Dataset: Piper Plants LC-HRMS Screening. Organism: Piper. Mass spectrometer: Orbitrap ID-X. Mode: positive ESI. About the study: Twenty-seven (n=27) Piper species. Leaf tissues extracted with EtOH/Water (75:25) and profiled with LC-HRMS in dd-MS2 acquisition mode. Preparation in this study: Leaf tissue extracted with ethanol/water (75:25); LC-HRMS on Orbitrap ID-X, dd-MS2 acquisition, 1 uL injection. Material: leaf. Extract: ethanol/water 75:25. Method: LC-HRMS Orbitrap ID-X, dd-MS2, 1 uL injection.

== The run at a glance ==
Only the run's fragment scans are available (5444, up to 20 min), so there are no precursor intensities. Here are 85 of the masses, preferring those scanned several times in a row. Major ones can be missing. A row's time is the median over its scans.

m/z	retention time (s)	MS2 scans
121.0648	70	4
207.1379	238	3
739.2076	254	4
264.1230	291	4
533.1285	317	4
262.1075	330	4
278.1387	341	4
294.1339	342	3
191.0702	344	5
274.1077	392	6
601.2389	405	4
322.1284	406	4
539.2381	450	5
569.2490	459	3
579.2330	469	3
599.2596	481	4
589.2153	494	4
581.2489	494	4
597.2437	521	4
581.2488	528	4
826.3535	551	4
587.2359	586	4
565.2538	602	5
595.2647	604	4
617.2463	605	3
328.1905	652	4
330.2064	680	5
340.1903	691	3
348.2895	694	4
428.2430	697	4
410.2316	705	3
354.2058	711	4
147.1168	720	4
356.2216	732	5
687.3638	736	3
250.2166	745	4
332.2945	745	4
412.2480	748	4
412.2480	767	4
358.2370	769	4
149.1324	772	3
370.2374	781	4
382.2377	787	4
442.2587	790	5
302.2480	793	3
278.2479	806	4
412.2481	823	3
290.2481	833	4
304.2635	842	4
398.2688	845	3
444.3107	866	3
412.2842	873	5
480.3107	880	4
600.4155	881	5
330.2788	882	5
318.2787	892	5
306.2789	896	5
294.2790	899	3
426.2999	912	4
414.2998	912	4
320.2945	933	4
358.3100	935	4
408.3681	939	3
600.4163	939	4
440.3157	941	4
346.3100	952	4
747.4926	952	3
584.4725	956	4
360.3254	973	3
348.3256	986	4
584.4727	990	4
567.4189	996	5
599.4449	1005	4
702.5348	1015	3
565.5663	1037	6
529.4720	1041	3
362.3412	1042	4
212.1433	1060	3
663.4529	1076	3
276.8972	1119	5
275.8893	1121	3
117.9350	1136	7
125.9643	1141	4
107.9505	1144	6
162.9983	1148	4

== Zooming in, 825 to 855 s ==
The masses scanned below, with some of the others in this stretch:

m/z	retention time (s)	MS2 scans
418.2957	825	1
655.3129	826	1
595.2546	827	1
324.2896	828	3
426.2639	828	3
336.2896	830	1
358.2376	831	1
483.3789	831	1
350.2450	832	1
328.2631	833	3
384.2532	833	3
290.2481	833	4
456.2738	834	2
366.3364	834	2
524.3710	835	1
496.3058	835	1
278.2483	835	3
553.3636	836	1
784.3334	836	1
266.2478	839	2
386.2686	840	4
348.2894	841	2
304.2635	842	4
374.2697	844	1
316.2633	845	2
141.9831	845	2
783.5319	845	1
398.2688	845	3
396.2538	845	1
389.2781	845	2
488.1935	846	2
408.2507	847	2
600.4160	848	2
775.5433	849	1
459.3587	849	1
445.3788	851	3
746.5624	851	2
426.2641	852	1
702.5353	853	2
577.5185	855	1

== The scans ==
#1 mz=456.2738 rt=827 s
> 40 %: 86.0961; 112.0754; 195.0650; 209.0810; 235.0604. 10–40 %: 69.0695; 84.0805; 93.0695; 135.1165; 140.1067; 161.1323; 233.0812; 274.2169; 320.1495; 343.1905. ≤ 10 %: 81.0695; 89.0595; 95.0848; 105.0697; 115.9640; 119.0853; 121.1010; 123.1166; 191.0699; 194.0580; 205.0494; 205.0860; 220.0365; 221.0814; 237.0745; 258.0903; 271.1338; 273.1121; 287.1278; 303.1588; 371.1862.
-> Best ion formula, uncertain: C27H38NO5+. Estimated probability 0.83.
Peak formulas, by exact mass: 343.1905: C21H27O4+; 320.1495: C17H22NO5+; 303.1588: C18H23O4+; 287.1278: C17H19O4+; 274.2169: C18H28NO+; 273.1121: C16H17O4+; 237.0745: C12H13O5+; 235.0604: C12H11O5+; 233.0812: C13H13O4+; 209.0810: C11H13O4+; 205.0860: C12H13O3+; 205.0494: C11H9O4+; 195.0650: C10H11O4+; 191.0699: C11H11O3+; 161.1323: C12H17+; 140.1067: C8H14NO+; 135.1165: C10H15+; 121.1010: C9H13+; 119.0853: C9H11+; 112.0754: C6H10NO+; 105.0697: C8H9+; 95.0848: C7H11+; 93.0695: C7H9+; 86.0961: C5H12N+; 84.0805: C5H10N+; 81.0695: C6H9+; 69.0695: C5H9+

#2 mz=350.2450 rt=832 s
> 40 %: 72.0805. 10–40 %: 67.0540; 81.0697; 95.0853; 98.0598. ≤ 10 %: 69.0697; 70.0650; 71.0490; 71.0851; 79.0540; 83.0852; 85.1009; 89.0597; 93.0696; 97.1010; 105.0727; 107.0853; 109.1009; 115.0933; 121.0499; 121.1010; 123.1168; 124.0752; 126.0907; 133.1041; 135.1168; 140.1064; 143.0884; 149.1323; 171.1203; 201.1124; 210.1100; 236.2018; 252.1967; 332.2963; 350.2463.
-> Tentatively the lipid FA 18:5 amide of pyrrolidine (C22H33NO, [M+Na]+). This ion alone may not settle the call. Estimated probability 0.66.
Peak formulas, by exact mass: 350.2463: C22H33NNaO+ (precursor); 135.1168: C10H15+; 121.1010: C9H13+; 109.1009: C8H13+; 107.0853: C8H11+; 98.0598: C5H8NO+; 97.1010: C7H13+; 95.0853: C7H11+; 93.0696: C7H9+; 83.0852: C6H11+; 81.0697: C6H9+; 79.0540: C6H7+; 72.0805: C4H10N+; 70.0650: C4H8N+; 69.0697: C5H9+; 67.0540: C5H7+

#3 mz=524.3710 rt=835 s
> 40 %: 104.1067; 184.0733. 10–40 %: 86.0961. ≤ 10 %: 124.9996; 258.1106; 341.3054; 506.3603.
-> [M+H]+ of LPC 18:0, C26H54NO7P (rule-based lipid annotation).
Peak formulas, by exact mass: 184.0733: C5H15NO4P+; 104.1067: C5H14NO+; 86.0961: C5H12N+

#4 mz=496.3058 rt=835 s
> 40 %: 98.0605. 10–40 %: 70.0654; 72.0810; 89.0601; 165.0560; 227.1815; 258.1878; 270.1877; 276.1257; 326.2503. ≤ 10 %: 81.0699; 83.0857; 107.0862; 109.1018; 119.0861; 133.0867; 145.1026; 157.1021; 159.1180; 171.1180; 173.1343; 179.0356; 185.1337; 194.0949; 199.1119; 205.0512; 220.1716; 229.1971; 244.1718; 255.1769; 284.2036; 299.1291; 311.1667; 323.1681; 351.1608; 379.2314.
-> Low-mass fragments fit 89.0601 C4H9O2+, 72.0810 C4H10N+, 70.0654 C4H8N+. Commonly read as 89.0601 (polyethylene glycol unit), 70.0654 (proline immonium), though other structures fit. Formula: undetermined. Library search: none.

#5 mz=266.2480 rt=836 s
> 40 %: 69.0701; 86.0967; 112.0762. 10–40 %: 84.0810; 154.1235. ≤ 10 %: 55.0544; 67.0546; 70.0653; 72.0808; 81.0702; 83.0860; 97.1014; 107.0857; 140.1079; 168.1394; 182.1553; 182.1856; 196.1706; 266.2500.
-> Ion formula C17H32NO+; adduct and structure open. Estimated probability 0.99.
Peak formulas, by exact mass: 266.2500: C17H32NO+ (precursor); 112.0762: C6H10NO+; 86.0967: C5H12N+; 84.0810: C5H10N+; 69.0701: C5H9+; 55.0544: C4H7+

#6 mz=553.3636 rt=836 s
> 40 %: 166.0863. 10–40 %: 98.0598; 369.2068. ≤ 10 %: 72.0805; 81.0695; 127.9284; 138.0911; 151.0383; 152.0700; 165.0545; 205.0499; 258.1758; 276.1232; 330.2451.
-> Low-mass fragments fit 166.0863 C9H12NO2+, 98.0598 C5H8NO+. Formula: undetermined. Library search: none.

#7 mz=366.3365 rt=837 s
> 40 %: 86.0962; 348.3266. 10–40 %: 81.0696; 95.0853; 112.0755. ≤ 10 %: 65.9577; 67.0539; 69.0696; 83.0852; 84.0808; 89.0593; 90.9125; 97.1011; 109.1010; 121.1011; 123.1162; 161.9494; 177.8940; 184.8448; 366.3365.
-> Ion C23H44NO2+, likely [M+H]+ of C23H43NO2; structure open. Estimated probability 0.96.
Peak formulas, by exact mass: 366.3365: C23H44NO2+ (precursor); 348.3266: C23H42NO+ (H2O lost); 112.0755: C6H10NO+; 109.1010: C8H13+; 97.1011: C7H13+; 95.0853: C7H11+; 86.0962: C5H12N+; 84.0808: C5H10N+; 83.0852: C6H11+; 81.0696: C6H9+; 69.0696: C5H9+; 67.0539: C5H7+

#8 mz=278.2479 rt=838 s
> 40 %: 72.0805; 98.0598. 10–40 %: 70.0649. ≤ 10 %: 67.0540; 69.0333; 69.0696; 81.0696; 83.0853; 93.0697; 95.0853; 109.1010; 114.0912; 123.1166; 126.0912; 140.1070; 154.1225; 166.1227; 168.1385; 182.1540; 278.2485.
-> Ion formula C18H32NO+; adduct and structure open. May be an in-source fragment. Estimated probability 0.99.
Peak formulas, by exact mass: 278.2485: C18H32NO+ (precursor); 140.1070: C8H14NO+; 98.0598: C5H8NO+; 95.0853: C7H11+; 81.0696: C6H9+; 72.0805: C4H10N+; 70.0649: C4H8N+; 67.0540: C5H7+

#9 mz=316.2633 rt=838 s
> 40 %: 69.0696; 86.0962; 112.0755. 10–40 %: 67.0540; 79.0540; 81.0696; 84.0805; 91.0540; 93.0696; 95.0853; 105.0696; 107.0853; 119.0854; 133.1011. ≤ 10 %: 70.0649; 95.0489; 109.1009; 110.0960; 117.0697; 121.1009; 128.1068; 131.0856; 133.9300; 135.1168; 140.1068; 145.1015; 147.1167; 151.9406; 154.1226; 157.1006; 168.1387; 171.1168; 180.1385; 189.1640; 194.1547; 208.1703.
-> Ion formula C21H34NO+; adduct and structure open. Estimated probability 0.98.
Peak formulas, by exact mass: 189.1640: C14H21+; 154.1226: C9H16NO+; 147.1167: C11H15+; 133.1011: C10H13+; 121.1009: C9H13+; 119.0854: C9H11+; 112.0755: C6H10NO+; 109.1009: C8H13+; 107.0853: C8H11+; 105.0696: C8H9+; 95.0853: C7H11+; 93.0696: C7H9+; 91.0540: C7H7+; 86.0962: C5H12N+; 84.0805: C5H10N+; 81.0696: C6H9+; 79.0540: C6H7+; 69.0696: C5H9+; 67.0540: C5H7+

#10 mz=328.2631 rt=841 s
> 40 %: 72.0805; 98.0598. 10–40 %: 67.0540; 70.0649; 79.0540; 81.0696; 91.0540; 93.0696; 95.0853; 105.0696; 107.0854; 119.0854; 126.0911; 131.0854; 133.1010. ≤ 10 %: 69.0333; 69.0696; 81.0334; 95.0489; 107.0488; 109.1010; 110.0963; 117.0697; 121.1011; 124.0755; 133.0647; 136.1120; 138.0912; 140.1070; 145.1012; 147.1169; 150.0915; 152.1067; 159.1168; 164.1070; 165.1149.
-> Elutes with scan 2, and the two masses fit one molecule, C22H33NO, as [M+Na]+ there and [M+H]+ here. The ion is then C22H34NO+.
Peak formulas, by exact mass: 147.1169: C11H15+; 145.1012: C11H13+; 133.1010: C10H13+; 131.0854: C10H11+; 126.0911: C7H12NO+; 124.0755: C7H10NO+; 121.1011: C9H13+; 119.0854: C9H11+; 117.0697: C9H9+; 109.1010: C8H13+; 107.0854: C8H11+; 105.0696: C8H9+; 98.0598: C5H8NO+; 95.0853: C7H11+; 93.0696: C7H9+; 91.0540: C7H7+; 81.0696: C6H9+; 79.0540: C6H7+; 72.0805: C4H10N+; 70.0649: C4H8N+; 69.0696: C5H9+; 67.0540: C5H7+

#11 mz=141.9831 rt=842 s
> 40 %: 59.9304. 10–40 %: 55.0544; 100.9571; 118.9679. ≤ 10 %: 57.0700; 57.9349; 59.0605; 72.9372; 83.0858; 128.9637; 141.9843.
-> Reads as inorganic or metal-containing ion. Estimated probability 0.80.

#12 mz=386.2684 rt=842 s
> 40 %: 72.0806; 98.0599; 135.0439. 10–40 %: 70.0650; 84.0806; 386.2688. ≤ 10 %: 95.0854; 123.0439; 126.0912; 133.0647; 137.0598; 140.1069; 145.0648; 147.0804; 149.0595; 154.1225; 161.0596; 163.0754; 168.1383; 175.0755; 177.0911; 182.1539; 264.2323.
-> Ion formula C24H36NO3+; adduct and structure open. Estimated probability 1.00.
Peak formulas, by exact mass: 386.2688: C24H36NO3+ (precursor); 154.1225: C9H16NO+; 140.1069: C8H14NO+; 135.0439: C8H7O2+; 98.0599: C5H8NO+; 84.0806: C5H10N+; 72.0806: C4H10N+; 70.0650: C4H8N+

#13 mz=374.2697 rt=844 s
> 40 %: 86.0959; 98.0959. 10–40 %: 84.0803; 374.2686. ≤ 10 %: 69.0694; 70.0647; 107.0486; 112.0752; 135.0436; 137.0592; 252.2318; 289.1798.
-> Best ion formula, uncertain: C23H36NO3+. Estimated probability 0.85.
Ranked candidates for C23H35NO3 [M+H]+: 11-(1,3-benzodioxol-5-yl)-1-piperidin-1-ylundecan-1-one, O=C(CCCCCCCCCCc1ccc2c(c1)OCO2)N1CCCCC1: 0.42; something else: 0.58
Peak formulas, by exact mass: 374.2686: C23H36NO3+ (precursor); 135.0436: C8H7O2+; 98.0959: C6H12N+; 86.0959: C5H12N+; 84.0803: C5H10N+

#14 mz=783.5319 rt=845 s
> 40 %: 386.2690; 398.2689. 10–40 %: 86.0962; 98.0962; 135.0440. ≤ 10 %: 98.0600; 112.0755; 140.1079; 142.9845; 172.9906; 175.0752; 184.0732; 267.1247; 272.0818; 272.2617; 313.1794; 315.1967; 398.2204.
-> Low-mass fragments fit 112.0755 C6H10NO+, 98.0962 C6H12N+, 86.0962 C5H12N+. Formula: undetermined. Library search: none.

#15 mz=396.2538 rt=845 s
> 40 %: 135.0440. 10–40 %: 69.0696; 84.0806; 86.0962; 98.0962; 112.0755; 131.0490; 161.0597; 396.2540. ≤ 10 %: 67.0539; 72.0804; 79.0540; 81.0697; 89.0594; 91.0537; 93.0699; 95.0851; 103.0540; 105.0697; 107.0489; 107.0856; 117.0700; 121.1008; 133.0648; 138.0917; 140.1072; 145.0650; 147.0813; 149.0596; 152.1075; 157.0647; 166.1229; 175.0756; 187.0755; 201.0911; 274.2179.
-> Neutral formula C25H33NO3 ([M+H]+); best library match Piperchabamide c, SMILES O=C(C=CC=CCCCCCCC=Cc1ccc2c(c1)OCO2)N1CCCCC1. Chain, branch and double-bond positions are not determined.
Peak formulas, by exact mass: 396.2540: C25H34NO3+ (precursor); 201.0911: C13H13O2+; 187.0755: C12H11O2+; 175.0756: C11H11O2+; 161.0597: C10H9O2+; 157.0647: C11H9O+; 149.0596: C9H9O2+; 145.0650: C10H9O+; 140.1072: C8H14NO+; 138.0917: C8H12NO+; 135.0440: C8H7O2+; 133.0648: C9H9O+; 131.0490: C9H7O+; 117.0700: C9H9+; 112.0755: C6H10NO+; 107.0856: C8H11+; 107.0489: C7H7O+; 105.0697: C8H9+; 103.0540: C8H7+; 98.0962: C6H12N+; 95.0851: C7H11+; 93.0699: C7H9+; 91.0537: C7H7+; 86.0962: C5H12N+; 84.0806: C5H10N+; 81.0697: C6H9+; 79.0540: C6H7+; 69.0696: C5H9+; 67.0539: C5H7+

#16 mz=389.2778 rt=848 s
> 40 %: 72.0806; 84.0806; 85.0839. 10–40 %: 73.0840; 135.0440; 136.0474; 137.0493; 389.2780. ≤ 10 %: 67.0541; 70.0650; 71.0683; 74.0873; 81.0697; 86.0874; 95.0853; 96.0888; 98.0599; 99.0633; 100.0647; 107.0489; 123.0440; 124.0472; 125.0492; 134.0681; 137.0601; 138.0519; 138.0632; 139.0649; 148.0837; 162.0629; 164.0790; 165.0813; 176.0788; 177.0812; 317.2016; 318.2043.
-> Low-mass fragments fit 98.0599 C5H8NO+, 84.0806 C5H10N+, 72.0806 C4H10N+, 70.0650 C4H8N+. Commonly read as 84.0806 (lysine or pipecolate immonium), though other structures fit. Formula: undetermined. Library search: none.

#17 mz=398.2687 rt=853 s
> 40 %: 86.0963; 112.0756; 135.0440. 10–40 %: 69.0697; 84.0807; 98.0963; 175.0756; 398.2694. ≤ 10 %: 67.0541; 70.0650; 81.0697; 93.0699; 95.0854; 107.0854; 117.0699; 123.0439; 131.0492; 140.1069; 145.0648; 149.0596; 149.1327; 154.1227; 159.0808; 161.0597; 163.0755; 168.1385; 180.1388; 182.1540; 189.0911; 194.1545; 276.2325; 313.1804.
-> Ion formula C25H36NO3+; adduct and structure open. Estimated probability 1.00. Likely class: Benzodioxoles. May be an in-source fragment.
Peak formulas, by exact mass: 398.2694: C25H36NO3+ (precursor); 175.0756: C11H11O2+; 161.0597: C10H9O2+; 154.1227: C9H16NO+; 135.0440: C8H7O2+; 112.0756: C6H10NO+; 98.0963: C6H12N+; 86.0963: C5H12N+; 84.0807: C5H10N+; 69.0697: C5H9+

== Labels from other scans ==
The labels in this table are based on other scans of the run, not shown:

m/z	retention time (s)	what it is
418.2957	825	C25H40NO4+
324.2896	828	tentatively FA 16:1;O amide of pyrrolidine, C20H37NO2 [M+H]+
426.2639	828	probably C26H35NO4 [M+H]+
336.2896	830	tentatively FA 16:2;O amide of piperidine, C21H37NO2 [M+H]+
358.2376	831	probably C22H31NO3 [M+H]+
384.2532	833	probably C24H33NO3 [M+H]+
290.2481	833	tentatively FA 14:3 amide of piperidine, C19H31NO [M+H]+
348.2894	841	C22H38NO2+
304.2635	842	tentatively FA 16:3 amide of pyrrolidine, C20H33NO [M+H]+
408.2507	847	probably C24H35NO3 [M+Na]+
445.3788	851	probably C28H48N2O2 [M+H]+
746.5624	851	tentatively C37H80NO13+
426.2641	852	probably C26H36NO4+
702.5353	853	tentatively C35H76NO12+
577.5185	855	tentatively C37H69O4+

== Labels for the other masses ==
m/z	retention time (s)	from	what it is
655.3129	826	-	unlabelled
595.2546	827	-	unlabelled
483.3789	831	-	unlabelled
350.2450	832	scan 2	tentatively FA 18:5 amide of pyrrolidine, C22H33NO [M+Na]+
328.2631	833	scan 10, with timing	probably [M+H]+ of the molecule that gives 350.2450 (tentatively FA 18:5 amide of pyrrolidine)
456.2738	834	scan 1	tentatively C27H38NO5+
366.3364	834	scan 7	probably C23H43NO2 [M+H]+
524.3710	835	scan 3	LPC 18:0, C26H54NO7P [M+H]+
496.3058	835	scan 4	unlabelled
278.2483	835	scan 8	C18H32NO+
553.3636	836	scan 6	unlabelled
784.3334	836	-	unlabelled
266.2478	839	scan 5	C17H32NO+
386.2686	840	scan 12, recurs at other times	C24H36NO3+ (perhaps background, or a peak's tail)
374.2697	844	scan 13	tentatively C23H36NO3+
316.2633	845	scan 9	C21H34NO+
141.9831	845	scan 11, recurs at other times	probably an inorganic or metal-containing ion (perhaps background, or a peak's tail)
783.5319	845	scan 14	unlabelled
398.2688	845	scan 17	C25H36NO3+
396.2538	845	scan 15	putatively Piperchabamide c or an isomer, C25H33NO3 [M+H]+
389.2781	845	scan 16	unlabelled
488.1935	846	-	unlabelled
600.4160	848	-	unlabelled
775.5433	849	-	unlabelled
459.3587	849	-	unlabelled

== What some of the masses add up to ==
- At 832 s, 2 masses probably come from one molecule, tentatively FA 18:5 amide of pyrrolidine (C22H33NO): 350.2450 [M+Na]+ and 328.2631 [M+H]+.